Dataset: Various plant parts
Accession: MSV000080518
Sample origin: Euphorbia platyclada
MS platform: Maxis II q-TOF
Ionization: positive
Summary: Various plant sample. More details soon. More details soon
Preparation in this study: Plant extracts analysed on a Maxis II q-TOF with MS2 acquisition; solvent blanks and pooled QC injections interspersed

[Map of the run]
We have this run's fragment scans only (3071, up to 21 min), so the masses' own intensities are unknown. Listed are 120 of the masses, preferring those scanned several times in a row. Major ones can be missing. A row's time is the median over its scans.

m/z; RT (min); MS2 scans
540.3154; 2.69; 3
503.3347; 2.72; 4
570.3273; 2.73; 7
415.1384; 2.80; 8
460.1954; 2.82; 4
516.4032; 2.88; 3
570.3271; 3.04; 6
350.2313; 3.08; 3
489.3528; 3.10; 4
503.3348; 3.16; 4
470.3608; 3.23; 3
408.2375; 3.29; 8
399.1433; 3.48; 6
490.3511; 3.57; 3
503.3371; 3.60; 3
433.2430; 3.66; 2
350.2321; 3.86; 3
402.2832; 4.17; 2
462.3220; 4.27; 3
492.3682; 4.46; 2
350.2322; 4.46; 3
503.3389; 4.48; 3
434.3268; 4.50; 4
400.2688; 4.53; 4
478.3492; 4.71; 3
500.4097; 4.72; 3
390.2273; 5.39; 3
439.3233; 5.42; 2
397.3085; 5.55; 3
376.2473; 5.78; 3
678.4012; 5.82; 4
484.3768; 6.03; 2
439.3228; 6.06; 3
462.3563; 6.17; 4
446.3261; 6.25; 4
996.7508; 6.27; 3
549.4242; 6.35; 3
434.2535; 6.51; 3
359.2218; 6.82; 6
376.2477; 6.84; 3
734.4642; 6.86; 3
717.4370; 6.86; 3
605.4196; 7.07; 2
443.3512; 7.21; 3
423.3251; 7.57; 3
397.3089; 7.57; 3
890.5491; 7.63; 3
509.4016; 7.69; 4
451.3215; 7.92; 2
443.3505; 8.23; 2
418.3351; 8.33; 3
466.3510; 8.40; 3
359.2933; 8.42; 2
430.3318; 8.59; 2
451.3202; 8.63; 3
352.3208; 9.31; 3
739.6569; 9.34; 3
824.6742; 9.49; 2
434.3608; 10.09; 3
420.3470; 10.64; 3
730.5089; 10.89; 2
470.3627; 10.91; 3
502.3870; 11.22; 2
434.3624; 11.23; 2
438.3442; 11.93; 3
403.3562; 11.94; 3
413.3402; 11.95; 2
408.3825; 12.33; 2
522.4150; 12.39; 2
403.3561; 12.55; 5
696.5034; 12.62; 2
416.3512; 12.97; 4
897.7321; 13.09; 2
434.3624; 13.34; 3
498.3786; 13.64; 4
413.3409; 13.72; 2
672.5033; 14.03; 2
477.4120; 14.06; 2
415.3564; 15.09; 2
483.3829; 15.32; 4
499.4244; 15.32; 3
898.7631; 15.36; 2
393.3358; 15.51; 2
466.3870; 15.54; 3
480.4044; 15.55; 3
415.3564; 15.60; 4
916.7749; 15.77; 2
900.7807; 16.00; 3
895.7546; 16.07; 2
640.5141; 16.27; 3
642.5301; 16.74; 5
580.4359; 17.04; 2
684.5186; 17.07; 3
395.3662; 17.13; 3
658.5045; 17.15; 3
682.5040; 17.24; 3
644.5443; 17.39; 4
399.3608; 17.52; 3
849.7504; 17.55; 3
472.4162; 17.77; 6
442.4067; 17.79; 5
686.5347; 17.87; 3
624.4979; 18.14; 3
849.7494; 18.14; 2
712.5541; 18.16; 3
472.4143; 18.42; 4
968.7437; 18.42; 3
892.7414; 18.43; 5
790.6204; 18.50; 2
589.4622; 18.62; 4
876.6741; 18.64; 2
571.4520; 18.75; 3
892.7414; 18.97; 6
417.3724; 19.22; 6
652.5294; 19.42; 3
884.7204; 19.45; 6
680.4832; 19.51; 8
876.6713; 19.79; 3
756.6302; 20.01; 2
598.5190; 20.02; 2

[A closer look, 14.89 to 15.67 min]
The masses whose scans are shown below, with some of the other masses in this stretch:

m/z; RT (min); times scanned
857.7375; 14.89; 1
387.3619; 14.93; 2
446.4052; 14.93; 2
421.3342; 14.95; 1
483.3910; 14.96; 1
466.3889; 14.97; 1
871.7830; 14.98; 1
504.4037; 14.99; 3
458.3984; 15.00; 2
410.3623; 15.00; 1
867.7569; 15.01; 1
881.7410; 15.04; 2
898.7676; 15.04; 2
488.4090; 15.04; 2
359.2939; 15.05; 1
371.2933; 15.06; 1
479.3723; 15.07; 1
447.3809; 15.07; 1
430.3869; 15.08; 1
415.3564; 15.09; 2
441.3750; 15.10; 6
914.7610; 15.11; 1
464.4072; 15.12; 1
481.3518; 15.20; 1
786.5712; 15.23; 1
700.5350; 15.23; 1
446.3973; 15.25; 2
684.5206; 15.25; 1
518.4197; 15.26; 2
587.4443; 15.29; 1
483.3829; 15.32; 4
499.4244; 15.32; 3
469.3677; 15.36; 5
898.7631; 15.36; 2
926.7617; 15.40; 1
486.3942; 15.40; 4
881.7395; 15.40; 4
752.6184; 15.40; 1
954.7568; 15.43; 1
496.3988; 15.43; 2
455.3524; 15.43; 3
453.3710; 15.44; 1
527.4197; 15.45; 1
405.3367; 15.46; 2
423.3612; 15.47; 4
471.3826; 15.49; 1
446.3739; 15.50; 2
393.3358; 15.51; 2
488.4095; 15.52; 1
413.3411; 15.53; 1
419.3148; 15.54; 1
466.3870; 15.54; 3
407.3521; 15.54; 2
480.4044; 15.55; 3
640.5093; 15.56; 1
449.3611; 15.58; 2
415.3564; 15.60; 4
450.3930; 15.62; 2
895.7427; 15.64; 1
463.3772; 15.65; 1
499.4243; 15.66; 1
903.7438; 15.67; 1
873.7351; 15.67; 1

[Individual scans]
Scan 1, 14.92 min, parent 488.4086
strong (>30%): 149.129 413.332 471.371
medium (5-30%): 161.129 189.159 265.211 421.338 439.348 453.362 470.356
Tentative composition C31H54NO3+.

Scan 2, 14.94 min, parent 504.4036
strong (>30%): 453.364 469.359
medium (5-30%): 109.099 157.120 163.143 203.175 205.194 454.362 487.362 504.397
The ion is C31H54NO4+.

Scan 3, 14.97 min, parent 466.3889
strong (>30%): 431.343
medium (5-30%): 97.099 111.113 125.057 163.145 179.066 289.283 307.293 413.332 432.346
Tentative composition C28H52NO4+. This scan alone may not settle the call.

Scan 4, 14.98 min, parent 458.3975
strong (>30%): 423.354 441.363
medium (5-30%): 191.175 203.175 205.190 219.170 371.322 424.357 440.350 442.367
Ion C30H52NO2+, likely [M+NH4]+ of C30H48O2; structure open.

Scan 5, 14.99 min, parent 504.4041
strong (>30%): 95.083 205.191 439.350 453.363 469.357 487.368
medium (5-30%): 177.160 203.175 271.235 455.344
The ion is C31H54NO4+. Much of the strong signal is not assigned to this ion.

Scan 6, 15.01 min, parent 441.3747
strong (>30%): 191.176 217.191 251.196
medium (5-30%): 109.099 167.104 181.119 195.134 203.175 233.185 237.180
Tentative composition C30H49O2+. This scan alone may not settle the call. Much of the strong signal is not assigned to this ion.

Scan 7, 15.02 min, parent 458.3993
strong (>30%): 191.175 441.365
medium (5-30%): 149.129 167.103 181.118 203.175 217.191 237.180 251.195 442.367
The ion is C30H52NO2+. This scan alone may not settle the call. Much of the strong signal is not assigned to this ion.

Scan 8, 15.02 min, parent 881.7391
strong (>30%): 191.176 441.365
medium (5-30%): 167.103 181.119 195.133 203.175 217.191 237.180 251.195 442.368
Tentative composition C60H97O4+. This scan alone may not settle the call. Much of the strong signal is not assigned to this ion.

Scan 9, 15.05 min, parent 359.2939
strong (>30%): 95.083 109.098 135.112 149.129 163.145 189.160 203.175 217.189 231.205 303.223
No confident formula. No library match.

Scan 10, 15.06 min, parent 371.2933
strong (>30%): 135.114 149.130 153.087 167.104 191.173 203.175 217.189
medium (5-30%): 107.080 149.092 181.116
Ranked ion formulas (unconfirmed): C20H39N2O4+ 0.10. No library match.

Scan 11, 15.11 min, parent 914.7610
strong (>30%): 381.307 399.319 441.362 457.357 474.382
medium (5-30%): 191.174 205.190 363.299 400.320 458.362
Tentative composition C53H105NO8P+.

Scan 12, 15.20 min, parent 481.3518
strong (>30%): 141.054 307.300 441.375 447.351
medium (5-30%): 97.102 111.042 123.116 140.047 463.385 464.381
By mass alone: 97.102 C7H13+. No confident formula. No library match.

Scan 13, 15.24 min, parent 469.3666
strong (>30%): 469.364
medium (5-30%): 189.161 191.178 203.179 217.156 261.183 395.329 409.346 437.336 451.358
The ion is C31H49O3+.

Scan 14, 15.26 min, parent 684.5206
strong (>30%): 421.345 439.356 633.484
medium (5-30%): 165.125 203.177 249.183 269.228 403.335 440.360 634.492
Tentative composition C42H70NO6+.

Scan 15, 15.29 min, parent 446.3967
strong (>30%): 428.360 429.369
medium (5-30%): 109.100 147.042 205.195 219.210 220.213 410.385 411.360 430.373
Neutral losses: NH3 to 429.369, H2O + NH3 to 411.360. Tentative composition C29H52NO2+.

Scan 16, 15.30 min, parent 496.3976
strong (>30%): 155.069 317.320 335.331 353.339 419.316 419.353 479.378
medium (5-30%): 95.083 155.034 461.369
Ion C29H54NO5+, likely [M+NH4]+ of C29H50O5; structure open.

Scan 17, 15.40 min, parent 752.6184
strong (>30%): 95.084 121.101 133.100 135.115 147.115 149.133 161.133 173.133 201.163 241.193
Ranked ion formulas (unconfirmed): C48H82NO5+ 0.13. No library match.

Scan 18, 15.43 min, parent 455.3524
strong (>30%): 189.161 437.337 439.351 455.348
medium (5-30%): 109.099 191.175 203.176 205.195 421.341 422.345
The ion is C30H47O3+.

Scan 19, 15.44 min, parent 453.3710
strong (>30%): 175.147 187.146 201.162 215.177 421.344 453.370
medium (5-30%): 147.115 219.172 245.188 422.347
The ion is C31H49O2+.

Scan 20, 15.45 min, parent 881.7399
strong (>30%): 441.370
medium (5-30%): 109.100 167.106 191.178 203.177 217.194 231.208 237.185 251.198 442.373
Tentative composition C60H97O4+.

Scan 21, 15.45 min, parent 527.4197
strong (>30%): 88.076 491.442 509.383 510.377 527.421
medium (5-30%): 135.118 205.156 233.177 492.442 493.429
Neutral losses: H2S to 493.429, HCl to 491.442. By mass alone: 135.118 C10H15+, 88.076 C4H10NO+. No confident formula. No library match.

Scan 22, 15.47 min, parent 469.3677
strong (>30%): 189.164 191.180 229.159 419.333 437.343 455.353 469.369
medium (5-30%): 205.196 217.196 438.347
Neutral losses: CH4O to 437.343. Tentative composition C31H49O3+.

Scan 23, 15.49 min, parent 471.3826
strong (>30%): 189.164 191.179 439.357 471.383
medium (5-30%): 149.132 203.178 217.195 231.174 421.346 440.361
Neutral losses: CH4O to 439.357. Ion C31H51O3+, likely [M+H]+ of C31H50O3; structure open.

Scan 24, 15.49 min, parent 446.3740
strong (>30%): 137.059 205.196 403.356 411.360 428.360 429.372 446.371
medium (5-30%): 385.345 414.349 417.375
Neutral losses: H2O to 428.360, CH4O to 414.349. Ranked ion formulas (unconfirmed): C27H48N3O2+ 0.89. The first would be C27H47N3O2 as [M+H]+. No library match.

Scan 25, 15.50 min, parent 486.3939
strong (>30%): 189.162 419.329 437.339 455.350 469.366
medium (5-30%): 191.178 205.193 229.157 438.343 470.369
Neutral losses: NH3 to 469.366, CH5N to 455.350. Tentative composition C31H52NO3+. This ion alone may not settle the call.

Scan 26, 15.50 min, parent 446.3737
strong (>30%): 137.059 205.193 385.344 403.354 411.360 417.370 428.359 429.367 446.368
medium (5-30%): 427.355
Neutral losses: H2O to 428.359. Ranked ion formulas (unconfirmed): C27H48N3O2+ 0.24. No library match.

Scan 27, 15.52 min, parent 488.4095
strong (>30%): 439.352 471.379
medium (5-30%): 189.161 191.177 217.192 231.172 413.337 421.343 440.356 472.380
Ion C31H54NO3+, likely [M+NH4]+ of C31H50O3; structure open.

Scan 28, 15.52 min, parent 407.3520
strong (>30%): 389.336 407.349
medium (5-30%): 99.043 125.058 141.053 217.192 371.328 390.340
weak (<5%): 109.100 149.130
Neutral losses: 2 H2O to 371.328. The ion is C26H47O3+. This scan alone may not settle the call.

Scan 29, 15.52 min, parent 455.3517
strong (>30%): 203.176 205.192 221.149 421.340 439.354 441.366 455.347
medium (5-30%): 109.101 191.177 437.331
The ion is C30H47O3+.

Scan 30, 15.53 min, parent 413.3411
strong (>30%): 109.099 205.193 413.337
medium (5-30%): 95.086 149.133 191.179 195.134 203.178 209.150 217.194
The ion is C28H45O2+.

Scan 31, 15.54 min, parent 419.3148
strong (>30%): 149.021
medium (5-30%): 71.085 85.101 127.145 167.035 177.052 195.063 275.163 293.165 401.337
Ion C26H43O4+, likely [M+H]+ of C26H42O4; structure open. Likely class: Benzene and substituted derivatives.

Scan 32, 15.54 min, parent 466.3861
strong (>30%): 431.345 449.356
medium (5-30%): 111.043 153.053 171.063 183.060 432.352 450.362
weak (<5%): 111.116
Neutral losses: NH3 to 449.356, H2O + NH3 to 431.345. Ion C28H52NO4+, likely [M+NH4]+ of C28H48O4; structure open.

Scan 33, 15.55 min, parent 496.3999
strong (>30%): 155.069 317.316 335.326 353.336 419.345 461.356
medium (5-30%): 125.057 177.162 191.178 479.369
Neutral losses: NH3 to 479.369. Tentative composition C29H54NO5+. Much of the strong signal is not assigned to this ion.

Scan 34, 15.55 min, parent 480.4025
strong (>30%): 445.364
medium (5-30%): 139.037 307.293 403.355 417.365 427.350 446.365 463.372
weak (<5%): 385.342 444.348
Neutral losses: NH3 to 463.372, H2O + NH3 to 445.364. Ion C29H54NO4+, likely [M+NH4]+ of C29H50O4; structure open. This scan alone may not settle the call.

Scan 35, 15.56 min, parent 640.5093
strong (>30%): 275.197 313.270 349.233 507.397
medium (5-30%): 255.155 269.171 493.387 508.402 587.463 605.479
Tentative composition C37H70NO7+.

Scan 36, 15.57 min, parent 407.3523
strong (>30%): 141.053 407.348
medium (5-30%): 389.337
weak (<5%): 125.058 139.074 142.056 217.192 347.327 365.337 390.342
The ion is C26H47O3+. This scan alone may not settle the call.
Chance of each structure for C26H46O3 [M+H]+:
  CC(C)CCCC(C)CCCC(C)CCCC1(C)CCC2=C(CCC(O)C2=O)O1 (in silico) 0.11
  2-heptadecyl-4-hydroxy-2,3,4,6,7,8-hexahydrochromen-5-one, CCCCCCCCCCCCCCCCCC1CC(O)C2=C(CCCC2=O)O1 0.07
  CC(=CCC1(O)C(O)=CC=CC1O)CCCC(C)CCCC(C)CCCC(C)C 0.03
  3-[(E)-docos-1-enyl]oxolane-2,5-dione, CCCCCCCCCCCCCCCCCCCCC=CC1CC(=O)OC1=O 0.03
  something else 0.76

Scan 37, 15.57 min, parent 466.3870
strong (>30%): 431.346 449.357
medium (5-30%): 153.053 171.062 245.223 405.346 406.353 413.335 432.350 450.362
Neutral losses: NH3 to 449.357, H2O + NH3 to 431.346. Tentative composition C28H52NO4+. This ion alone may not settle the call.

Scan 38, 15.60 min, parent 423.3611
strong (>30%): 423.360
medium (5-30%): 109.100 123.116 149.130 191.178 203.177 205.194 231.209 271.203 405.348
The ion is C30H47O+.

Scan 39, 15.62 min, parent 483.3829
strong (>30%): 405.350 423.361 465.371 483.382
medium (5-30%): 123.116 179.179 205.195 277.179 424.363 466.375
Ion C32H51O3+, likely [M+H]+ of C32H50O3; structure open.

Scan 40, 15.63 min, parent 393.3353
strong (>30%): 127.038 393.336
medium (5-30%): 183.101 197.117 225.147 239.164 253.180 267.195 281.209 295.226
Tentative composition C25H45O3+. This scan alone may not settle the call.

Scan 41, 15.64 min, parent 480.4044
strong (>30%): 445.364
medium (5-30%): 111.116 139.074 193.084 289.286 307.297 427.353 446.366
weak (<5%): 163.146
Ion C29H54NO4+, likely [M+NH4]+ of C29H50O4; structure open.

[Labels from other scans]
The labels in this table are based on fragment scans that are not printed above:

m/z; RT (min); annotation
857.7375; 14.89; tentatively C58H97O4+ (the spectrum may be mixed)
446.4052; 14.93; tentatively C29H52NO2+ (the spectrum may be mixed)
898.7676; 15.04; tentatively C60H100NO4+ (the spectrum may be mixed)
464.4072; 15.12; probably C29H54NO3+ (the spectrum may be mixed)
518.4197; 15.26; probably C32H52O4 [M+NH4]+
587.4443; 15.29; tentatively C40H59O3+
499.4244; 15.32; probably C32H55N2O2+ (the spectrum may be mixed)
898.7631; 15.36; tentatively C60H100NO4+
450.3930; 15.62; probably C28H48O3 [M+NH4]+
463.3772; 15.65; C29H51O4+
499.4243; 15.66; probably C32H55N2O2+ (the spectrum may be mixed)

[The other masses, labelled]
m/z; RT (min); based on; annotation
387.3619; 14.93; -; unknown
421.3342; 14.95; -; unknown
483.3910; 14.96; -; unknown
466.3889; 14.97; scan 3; tentatively C28H52NO4+
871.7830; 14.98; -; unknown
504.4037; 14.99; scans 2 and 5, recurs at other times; probably C31H54NO4+ (perhaps background, or a peak's tail)
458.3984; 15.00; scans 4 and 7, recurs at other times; probably C30H48O2 [M+NH4]+ (perhaps background, or a peak's tail)
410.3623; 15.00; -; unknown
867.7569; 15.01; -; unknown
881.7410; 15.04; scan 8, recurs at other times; tentatively C60H97O4+ (the spectrum may be mixed) (perhaps background, or a peak's tail)
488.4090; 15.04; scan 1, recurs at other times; tentatively C31H54NO3+ (perhaps background, or a peak's tail)
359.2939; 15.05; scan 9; unknown
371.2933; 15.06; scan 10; unknown
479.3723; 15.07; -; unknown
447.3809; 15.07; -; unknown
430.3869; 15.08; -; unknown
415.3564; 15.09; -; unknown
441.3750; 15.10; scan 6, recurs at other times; tentatively C30H49O2+ (the spectrum may be mixed) (perhaps background, or a peak's tail)
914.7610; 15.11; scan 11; tentatively C53H105NO8P+
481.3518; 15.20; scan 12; unknown
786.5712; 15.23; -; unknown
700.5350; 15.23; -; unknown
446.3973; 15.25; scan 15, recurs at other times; tentatively C29H52NO2+ (perhaps background, or a peak's tail)
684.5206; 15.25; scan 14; tentatively C42H70NO6+
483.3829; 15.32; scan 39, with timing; probably [M+H-H2O]+ of the molecule that gives 518.4197 (C32H52O4)
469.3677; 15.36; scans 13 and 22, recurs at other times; C31H49O3+ (perhaps background, or a peak's tail)
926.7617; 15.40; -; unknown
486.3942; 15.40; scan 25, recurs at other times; tentatively C31H52NO3+ (perhaps background, or a peak's tail)
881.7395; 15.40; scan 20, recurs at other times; tentatively C60H97O4+ (perhaps background, or a peak's tail)
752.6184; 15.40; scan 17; unknown
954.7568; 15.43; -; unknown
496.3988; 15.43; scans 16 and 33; probably C29H50O5 [M+NH4]+
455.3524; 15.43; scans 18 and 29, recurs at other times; probably C30H47O3+ (perhaps background, or a peak's tail)
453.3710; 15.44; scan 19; C31H49O2+
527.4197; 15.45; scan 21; unknown
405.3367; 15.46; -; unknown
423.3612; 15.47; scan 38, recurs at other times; C30H47O+ (perhaps background, or a peak's tail)
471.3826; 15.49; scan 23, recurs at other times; probably C31H50O3 [M+H]+ (perhaps background, or a peak's tail)
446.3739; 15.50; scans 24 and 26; unknown
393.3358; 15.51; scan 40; tentatively C25H45O3+
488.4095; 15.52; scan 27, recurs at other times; probably C31H50O3 [M+NH4]+ (perhaps background, or a peak's tail)
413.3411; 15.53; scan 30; C28H45O2+
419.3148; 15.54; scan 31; probably C26H42O4 [M+H]+
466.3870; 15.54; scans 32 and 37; probably C28H48O4 [M+NH4]+
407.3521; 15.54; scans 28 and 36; probably C26H47O3+
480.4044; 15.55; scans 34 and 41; probably C29H50O4 [M+NH4]+
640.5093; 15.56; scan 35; tentatively C37H70NO7+
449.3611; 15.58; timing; probably [M+H]+ of the molecule that gives 466.3870 (C28H48O4)
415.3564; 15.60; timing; probably [M+H-H2O]+ of the molecule that gives 450.3930 (C28H48O3)
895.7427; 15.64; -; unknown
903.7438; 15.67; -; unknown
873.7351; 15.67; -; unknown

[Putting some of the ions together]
- At 15.26 min, 2 masses probably come from one molecule, C32H52O4: 518.4197 [M+NH4]+ and 483.3829 [M+H-H2O]+.
- At 15.54 min, 2 masses probably come from one molecule, C28H48O4: 466.3870 [M+NH4]+ and 449.3611 [M+H]+.
- At 15.62 min, 2 masses probably come from one molecule, C28H48O3: 450.3930 [M+NH4]+ and 415.3564 [M+H-H2O]+.